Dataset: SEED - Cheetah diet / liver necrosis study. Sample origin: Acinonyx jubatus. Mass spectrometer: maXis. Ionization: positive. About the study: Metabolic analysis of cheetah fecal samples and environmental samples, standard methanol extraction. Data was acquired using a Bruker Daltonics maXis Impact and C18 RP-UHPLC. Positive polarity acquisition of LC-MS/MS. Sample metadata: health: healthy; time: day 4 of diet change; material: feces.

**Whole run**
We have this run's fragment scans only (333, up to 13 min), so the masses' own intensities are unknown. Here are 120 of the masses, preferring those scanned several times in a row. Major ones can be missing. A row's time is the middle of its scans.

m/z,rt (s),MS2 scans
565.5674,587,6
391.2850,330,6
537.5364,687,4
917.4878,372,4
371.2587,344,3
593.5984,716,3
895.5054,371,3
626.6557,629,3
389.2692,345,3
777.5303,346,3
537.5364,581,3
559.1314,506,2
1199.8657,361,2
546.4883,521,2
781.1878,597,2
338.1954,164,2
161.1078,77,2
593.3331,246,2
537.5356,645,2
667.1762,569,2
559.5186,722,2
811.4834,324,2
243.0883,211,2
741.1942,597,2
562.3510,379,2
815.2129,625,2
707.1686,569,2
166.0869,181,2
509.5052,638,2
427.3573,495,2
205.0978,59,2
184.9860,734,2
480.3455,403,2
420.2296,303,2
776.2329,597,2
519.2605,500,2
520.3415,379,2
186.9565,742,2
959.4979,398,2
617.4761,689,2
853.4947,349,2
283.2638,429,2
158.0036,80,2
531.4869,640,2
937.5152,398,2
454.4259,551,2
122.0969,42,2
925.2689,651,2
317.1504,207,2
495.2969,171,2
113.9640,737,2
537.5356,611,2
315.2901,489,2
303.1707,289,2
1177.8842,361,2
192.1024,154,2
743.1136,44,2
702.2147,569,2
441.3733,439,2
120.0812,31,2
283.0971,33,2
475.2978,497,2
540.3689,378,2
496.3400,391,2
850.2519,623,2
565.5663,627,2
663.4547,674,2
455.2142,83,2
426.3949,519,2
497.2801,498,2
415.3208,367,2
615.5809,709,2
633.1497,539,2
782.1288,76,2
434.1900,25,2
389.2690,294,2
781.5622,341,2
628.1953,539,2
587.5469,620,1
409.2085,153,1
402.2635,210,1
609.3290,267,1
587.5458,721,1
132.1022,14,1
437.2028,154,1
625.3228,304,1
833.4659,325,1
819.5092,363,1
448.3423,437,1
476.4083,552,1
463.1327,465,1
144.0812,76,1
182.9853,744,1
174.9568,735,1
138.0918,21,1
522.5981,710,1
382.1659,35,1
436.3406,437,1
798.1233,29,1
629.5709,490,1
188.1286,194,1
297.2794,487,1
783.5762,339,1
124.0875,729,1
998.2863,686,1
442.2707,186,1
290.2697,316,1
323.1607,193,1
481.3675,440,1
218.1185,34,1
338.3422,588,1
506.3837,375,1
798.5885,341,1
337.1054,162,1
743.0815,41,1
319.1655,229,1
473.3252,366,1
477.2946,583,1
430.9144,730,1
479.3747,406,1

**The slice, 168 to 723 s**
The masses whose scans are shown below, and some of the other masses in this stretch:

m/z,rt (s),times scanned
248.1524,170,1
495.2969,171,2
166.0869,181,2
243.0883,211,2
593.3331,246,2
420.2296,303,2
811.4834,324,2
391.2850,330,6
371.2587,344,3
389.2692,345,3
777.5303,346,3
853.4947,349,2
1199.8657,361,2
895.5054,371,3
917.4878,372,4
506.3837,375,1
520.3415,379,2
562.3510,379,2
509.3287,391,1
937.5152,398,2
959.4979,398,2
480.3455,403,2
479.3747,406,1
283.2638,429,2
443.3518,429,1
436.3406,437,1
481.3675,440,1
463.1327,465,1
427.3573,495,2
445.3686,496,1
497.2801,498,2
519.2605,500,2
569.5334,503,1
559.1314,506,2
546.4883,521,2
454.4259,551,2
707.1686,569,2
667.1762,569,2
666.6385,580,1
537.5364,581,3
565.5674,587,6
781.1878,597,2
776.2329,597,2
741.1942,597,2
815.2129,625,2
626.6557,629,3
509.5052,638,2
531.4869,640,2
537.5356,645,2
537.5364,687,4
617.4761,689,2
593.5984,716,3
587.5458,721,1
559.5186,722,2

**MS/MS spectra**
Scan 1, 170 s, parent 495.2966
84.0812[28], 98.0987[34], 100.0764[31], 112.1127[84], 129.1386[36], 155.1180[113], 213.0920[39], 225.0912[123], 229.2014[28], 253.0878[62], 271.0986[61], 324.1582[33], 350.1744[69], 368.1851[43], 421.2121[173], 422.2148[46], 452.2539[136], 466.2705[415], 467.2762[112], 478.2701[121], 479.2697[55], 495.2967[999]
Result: Likely formula C28H38N4O4 ([M+H]+, ion C28H39N4O4+). (p = 0.76). Likely class: Macrolactams.
Annotated peaks:
  495.2967: precursor
  478.2701: C28H36N3O4+ (loss of NH3)
  466.2705: C27H36N3O4+ (loss of CH3N)
  452.2539: C26H34N3O4+ (loss of C2H5N)
  421.2121: C25H29N2O4+ (loss of C3H10N2)
  253.0878: C16H13O3+
  225.0912: C15H13O2+
  213.0920: C14H13O2+
  155.1180: C8H15N2O+
  129.1386: C7H17N2+
  112.1127: C7H14N+
  100.0764: C5H10NO+
  84.0812: C5H10N+
Possible structures for C28H38N4O4 [M+H]+ (probability):
  O=C1CC2NCCCNCCCCN(CCCN1)C(=O)CCc1ccc(O)c(c1)Oc1ccc2cc1 (in silico) 17%
  none of these 83%

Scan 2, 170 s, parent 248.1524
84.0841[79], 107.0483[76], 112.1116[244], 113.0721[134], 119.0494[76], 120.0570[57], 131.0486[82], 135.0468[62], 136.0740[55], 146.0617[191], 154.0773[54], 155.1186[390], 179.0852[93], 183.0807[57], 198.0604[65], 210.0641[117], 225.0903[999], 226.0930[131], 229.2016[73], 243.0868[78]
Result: By mass alone: 155.1186 C8H15N2O+, 113.0721 C5H9N2O+, 112.1116 C7H14N+. No formula scored well. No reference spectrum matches.

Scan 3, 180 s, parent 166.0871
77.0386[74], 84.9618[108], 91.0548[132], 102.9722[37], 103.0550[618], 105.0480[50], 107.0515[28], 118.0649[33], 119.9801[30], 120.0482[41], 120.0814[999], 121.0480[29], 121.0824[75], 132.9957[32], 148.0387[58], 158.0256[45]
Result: Likely Phenylalanine, NC(Cc1ccccc1)C(=O)O or a close isomer (C9H11NO2, [M+H]+). (p = 0.72). Likely class: Carboxylic acids and derivatives.
Annotated peaks:
  120.0814: C8H10N+ (loss of CH2O2)
  103.0550: C8H7+ (loss of CH5NO2)
  91.0548: C7H7+ (loss of C2H5NO2)
  77.0386: C6H5+ (loss of C3H7NO2)
Possible structures for C9H11NO2 [M+H]+ (probability):
  Phenylalanine, NC(Cc1ccccc1)C(=O)O 46%
  none of these 54%

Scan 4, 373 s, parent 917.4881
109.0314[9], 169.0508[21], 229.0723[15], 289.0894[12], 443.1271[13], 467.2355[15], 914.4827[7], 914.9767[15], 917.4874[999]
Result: Likely formula C47H74O16 ([M+Na]+, ion C47H74NaO16+). Another ion of the same compound would help confirm this. (p = 0.75).
Annotated peaks:
  917.4874: precursor
  289.0894: C10H18NaO8+
  229.0723: C10H13O6+
  169.0508: C8H9O4+

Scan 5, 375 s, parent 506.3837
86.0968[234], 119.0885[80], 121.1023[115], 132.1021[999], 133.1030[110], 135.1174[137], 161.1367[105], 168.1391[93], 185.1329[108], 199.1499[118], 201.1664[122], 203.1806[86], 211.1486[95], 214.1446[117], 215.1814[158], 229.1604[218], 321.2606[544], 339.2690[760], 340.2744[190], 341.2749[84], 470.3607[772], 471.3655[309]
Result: Likely leucinodeoxycholic acid, CC(C)CC(NC(=O)CCC(C)C1CCC2C3CCC4CC(O)CCC4(C)C3CC(O)C12C)C(=O)O or a close isomer (C30H51NO5, [M+H]+).

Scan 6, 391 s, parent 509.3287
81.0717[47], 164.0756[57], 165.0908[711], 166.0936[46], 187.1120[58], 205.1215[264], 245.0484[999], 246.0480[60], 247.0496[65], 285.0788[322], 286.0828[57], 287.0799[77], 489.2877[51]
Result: Likely formula C29H48O5S ([M+H]+, ion C29H49O5S+). (p = 0.88).
Annotated peaks:
  285.0788: C13H17O5S+
  245.0484: C10H13O5S+
  187.1120: C13H15O+
  165.0908: C10H13O2+
Possible structures for C29H48O5S [M+H]+ (probability):
  Cc1c(C)c2c(c(C)c1OS(=O)(=O)O)CCC(C)(C=CCC(C)CCCC(C)CCCC(C)C)O2 (in silico) 10%
  none of these 90%

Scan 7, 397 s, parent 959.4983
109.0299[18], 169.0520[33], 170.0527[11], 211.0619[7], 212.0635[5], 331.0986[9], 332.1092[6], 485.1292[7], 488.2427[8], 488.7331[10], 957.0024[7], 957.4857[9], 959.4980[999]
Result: Composition C49H76NaO17+; not identified further. Another ion of the same compound would help confirm this.

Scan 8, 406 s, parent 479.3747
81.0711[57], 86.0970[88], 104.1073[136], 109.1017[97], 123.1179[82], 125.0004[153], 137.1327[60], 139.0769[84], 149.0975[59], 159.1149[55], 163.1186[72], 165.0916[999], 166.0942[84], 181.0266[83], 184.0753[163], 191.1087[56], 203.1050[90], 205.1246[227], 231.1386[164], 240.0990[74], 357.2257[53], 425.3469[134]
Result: Likely formula C29H50O5 ([M+H]+, ion C29H51O5+). (p = 0.91). Likely class: Prenol lipids. A better scan would help confirm this.
Annotated peaks:
  231.1386: C15H19O2+
  165.0916: C10H13O2+
  149.0975: C10H13O+
  137.1327: C10H17+
  123.1179: C9H15+
  109.1017: C8H13+
  81.0711: C6H9+
Possible structures for C29H50O5 [M+H]+ (probability):
  Cc1c(C)c2c(c(C)c1O)CCC(C)(CCCC(C)CCCC(C)(O)CCC(O)C(C)(C)O)O2 41%
  Cc1c(C)c2c(c(C)c1O)CCC(C)(CCCC(CO)CCCC(CO)CCCC(C)CO)O2 8%
  CCC(O)C(O)CCC(C)(O)CCCC(C)CCCC1(C)CCc2c(C)c(O)c(C)c(C)c2O1 6%
  none of these 45%

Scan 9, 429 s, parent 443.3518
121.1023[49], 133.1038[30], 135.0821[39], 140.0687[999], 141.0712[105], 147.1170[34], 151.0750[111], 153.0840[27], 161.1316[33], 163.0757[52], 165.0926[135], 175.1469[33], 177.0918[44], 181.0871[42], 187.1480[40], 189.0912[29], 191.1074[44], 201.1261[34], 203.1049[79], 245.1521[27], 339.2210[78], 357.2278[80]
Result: Composition C29H47O3+; not identified further. A better scan would help confirm this. Much of the strong signal is not assigned to this ion.

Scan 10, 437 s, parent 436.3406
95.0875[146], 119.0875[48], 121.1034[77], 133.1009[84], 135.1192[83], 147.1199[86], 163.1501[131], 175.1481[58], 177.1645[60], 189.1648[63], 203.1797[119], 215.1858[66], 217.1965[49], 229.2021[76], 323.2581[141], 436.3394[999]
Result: Composition C24H47NNaO4+; not identified further. Another ion of the same compound would help confirm this.

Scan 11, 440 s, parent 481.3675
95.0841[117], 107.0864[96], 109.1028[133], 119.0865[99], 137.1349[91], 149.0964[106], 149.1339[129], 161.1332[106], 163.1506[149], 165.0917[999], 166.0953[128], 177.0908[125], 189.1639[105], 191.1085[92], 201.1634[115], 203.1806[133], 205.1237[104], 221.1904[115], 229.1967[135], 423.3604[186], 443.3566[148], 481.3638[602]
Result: Best ion formula, uncertain: C30H50NaO3+. A better scan would help confirm this. (p = 0.65).
Annotated peaks:
  481.3638: precursor
  423.3604: C28H48NaO+ (loss of C2H2O2)
  229.1967: C17H25+
  221.1904: C15H25O+
  205.1237: C13H17O2+
  203.1806: C15H23+
  201.1634: C15H21+
  189.1639: C14H21+
  177.0908: C11H13O2+
  165.0917: C10H13O2+
  161.1332: C12H17+
  149.1339: C11H17+
  149.0964: C10H13O+
  119.0865: C9H11+
  107.0864: C8H11+

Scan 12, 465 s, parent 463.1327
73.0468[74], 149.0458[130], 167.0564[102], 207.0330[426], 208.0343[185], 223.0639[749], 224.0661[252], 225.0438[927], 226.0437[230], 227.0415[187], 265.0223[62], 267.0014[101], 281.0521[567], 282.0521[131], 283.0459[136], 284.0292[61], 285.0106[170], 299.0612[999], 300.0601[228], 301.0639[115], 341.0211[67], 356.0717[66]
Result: No formula scored well. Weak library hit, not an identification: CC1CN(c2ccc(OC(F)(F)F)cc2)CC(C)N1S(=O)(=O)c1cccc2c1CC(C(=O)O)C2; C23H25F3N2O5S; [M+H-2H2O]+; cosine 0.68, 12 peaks.

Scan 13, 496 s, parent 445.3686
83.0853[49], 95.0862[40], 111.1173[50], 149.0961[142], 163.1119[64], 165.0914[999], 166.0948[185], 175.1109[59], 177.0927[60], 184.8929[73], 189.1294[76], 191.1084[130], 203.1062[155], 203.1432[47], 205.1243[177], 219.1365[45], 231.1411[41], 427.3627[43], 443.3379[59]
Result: Composition C29H49O3+; not identified further. (p = 0.98). Likely class: Prenol lipids. A better scan would help confirm this.
Annotated peaks:
  203.1432: C14H19O+
  165.0914: C10H13O2+
  163.1119: C11H15O+
  149.0961: C10H13O+
  111.1173: C8H15+
  83.0853: C6H11+
Possible structures for C29H48O3 [M+H]+ (probability):
  Cc1c(C)c2c(c(C)c1O)CC(=O)C(C)(CCCC(C)CCCC(C)CCCC(C)C)O2 8%
  Cc1c(C)c2c(c(C)c1O)CCC(C)(CCCC(C)CCCC(C)CCCC1(C)CO1)O2 (in silico) 6%
  Cc1c(C)c2c(c(C)c1O)CCC(C)(CCCC(C)CCCC(C)CCC1OC1(C)C)O2 (in silico) 3%
  none of these 83%

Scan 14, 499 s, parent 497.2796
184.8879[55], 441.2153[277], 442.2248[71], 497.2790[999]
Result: Composition C28H43NaO4P+; not identified further. Another ion of the same compound would help confirm this.

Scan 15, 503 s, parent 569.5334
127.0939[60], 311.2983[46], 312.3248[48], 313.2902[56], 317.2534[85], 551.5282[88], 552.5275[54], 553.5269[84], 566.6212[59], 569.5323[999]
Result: Best ion formula, uncertain: C39H69O2+. A better scan would help confirm this.

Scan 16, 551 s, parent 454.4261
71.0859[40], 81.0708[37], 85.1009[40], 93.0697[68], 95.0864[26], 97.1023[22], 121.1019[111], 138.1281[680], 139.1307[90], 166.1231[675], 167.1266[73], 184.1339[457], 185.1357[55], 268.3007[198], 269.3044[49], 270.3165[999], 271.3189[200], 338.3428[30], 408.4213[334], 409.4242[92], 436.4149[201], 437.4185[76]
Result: [M+H]+ of C28H55NO3; a weak lead is 10-(octadecylamino)-10-oxodecanoic acid, CCCCCCCCCCCCCCCCCCNC(=O)CCCCCCCCC(=O)O or something close to it. (p = 0.69). Likely class: Fatty Acyls.
Annotated peaks:
  436.4149: C28H54NO2+ (loss of H2O)
  408.4213: C27H54NO+ (loss of CH2O2)
  270.3165: C18H40N+
  268.3007: C18H38N+
  184.1339: C10H18NO2+
  166.1231: C10H16NO+
  138.1281: C9H16N+
  121.1019: C9H13+
  93.0697: C7H9+
  85.1009: C6H13+

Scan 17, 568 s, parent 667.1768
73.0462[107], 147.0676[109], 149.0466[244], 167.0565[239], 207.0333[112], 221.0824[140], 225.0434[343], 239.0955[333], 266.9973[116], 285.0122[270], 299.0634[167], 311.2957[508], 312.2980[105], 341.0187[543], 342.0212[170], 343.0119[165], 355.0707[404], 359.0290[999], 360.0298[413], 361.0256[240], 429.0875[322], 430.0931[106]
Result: Reads as siloxane background ion. (p = 0.95)

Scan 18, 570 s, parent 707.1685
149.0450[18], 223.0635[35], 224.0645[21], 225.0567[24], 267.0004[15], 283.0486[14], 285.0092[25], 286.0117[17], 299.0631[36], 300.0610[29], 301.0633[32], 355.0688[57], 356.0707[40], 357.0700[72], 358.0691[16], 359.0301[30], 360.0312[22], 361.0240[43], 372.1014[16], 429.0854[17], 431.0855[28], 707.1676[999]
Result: Reads as siloxane background ion. A better scan would help confirm this. (p = 0.93)

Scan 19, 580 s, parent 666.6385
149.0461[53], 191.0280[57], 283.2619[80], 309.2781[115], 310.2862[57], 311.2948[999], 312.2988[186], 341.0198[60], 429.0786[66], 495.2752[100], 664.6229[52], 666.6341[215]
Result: Reads as siloxane background ion. A better scan would help confirm this. (p = 0.93)

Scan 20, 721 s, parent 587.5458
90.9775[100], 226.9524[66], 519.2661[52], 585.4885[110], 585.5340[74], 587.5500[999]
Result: Reads as inorganic or metal-containing ion. (p = 0.65)

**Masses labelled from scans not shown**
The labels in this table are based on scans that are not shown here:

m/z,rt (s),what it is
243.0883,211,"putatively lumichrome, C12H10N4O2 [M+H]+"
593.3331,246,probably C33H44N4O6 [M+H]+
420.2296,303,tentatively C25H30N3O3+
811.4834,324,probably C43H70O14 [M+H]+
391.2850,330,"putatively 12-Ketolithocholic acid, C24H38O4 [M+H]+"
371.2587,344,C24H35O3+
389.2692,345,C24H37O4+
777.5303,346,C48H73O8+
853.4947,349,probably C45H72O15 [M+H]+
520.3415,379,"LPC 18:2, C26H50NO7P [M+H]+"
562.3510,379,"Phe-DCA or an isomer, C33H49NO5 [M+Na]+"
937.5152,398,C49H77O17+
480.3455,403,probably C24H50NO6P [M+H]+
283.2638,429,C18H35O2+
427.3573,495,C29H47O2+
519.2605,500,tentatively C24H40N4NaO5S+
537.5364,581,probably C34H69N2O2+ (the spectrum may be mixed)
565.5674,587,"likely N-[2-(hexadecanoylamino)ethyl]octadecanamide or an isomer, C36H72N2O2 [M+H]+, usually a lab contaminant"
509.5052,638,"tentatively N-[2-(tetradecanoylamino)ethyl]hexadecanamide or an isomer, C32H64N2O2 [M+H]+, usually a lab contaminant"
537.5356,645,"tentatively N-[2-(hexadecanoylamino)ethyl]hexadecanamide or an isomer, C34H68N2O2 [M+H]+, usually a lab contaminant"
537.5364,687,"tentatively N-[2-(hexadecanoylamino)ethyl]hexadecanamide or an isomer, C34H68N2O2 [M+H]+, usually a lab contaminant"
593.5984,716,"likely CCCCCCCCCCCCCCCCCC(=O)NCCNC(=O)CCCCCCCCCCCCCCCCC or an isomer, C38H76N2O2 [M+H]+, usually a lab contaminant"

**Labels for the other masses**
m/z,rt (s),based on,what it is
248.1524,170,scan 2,unlabelled
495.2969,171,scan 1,probably C28H38N4O4 [M+H]+
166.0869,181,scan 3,"likely Phenylalanine or an isomer, C9H11NO2 [M+H]+"
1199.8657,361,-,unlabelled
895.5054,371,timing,probably [M+H]+ of the molecule that gives 917.4878 (C47H74O16)
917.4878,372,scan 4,probably C47H74O16 [M+Na]+
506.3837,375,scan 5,"likely leucinodeoxycholic acid or an isomer, C30H51NO5 [M+H]+"
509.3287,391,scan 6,probably C29H48O5S [M+H]+
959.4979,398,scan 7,probably C49H76NaO17+
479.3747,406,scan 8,probably C29H50O5 [M+H]+
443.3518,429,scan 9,probably C29H47O3+ (the spectrum may be mixed)
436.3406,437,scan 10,probably C24H47NNaO4+
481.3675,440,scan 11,tentatively C30H50NaO3+
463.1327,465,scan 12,unlabelled
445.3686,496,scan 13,probably C29H49O3+
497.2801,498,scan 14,probably C28H43NaO4P+
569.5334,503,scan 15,tentatively C39H69O2+
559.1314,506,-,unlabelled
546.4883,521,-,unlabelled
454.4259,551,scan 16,"tentatively 10-(octadecylamino)-10-oxodecanoic acid or an isomer, C28H55NO3 [M+H]+, usually a lab contaminant"
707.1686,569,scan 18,probably a siloxane background ion
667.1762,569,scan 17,probably a siloxane background ion
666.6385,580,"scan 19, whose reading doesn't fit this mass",unlabelled
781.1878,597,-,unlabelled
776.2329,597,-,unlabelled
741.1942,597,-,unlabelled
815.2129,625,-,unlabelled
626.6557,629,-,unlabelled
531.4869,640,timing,"probably [M+Na]+ of the molecule that gives 509.5052 (C32H64N2O2), usually a lab contaminant"
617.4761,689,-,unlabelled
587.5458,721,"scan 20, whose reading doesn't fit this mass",unlabelled
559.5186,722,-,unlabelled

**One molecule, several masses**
- At 372 s, 2 masses probably come from one molecule, C47H74O16: 917.4878 [M+Na]+ and 895.5054 [M+H]+.
- At 638 s, 2 masses probably come from one molecule, tentatively N-[2-(tetradecanoylamino)ethyl]hexadecanamide or an isomer (C32H64N2O2), usually a lab contaminant: 509.5052 [M+H]+ and 531.4869 [M+Na]+.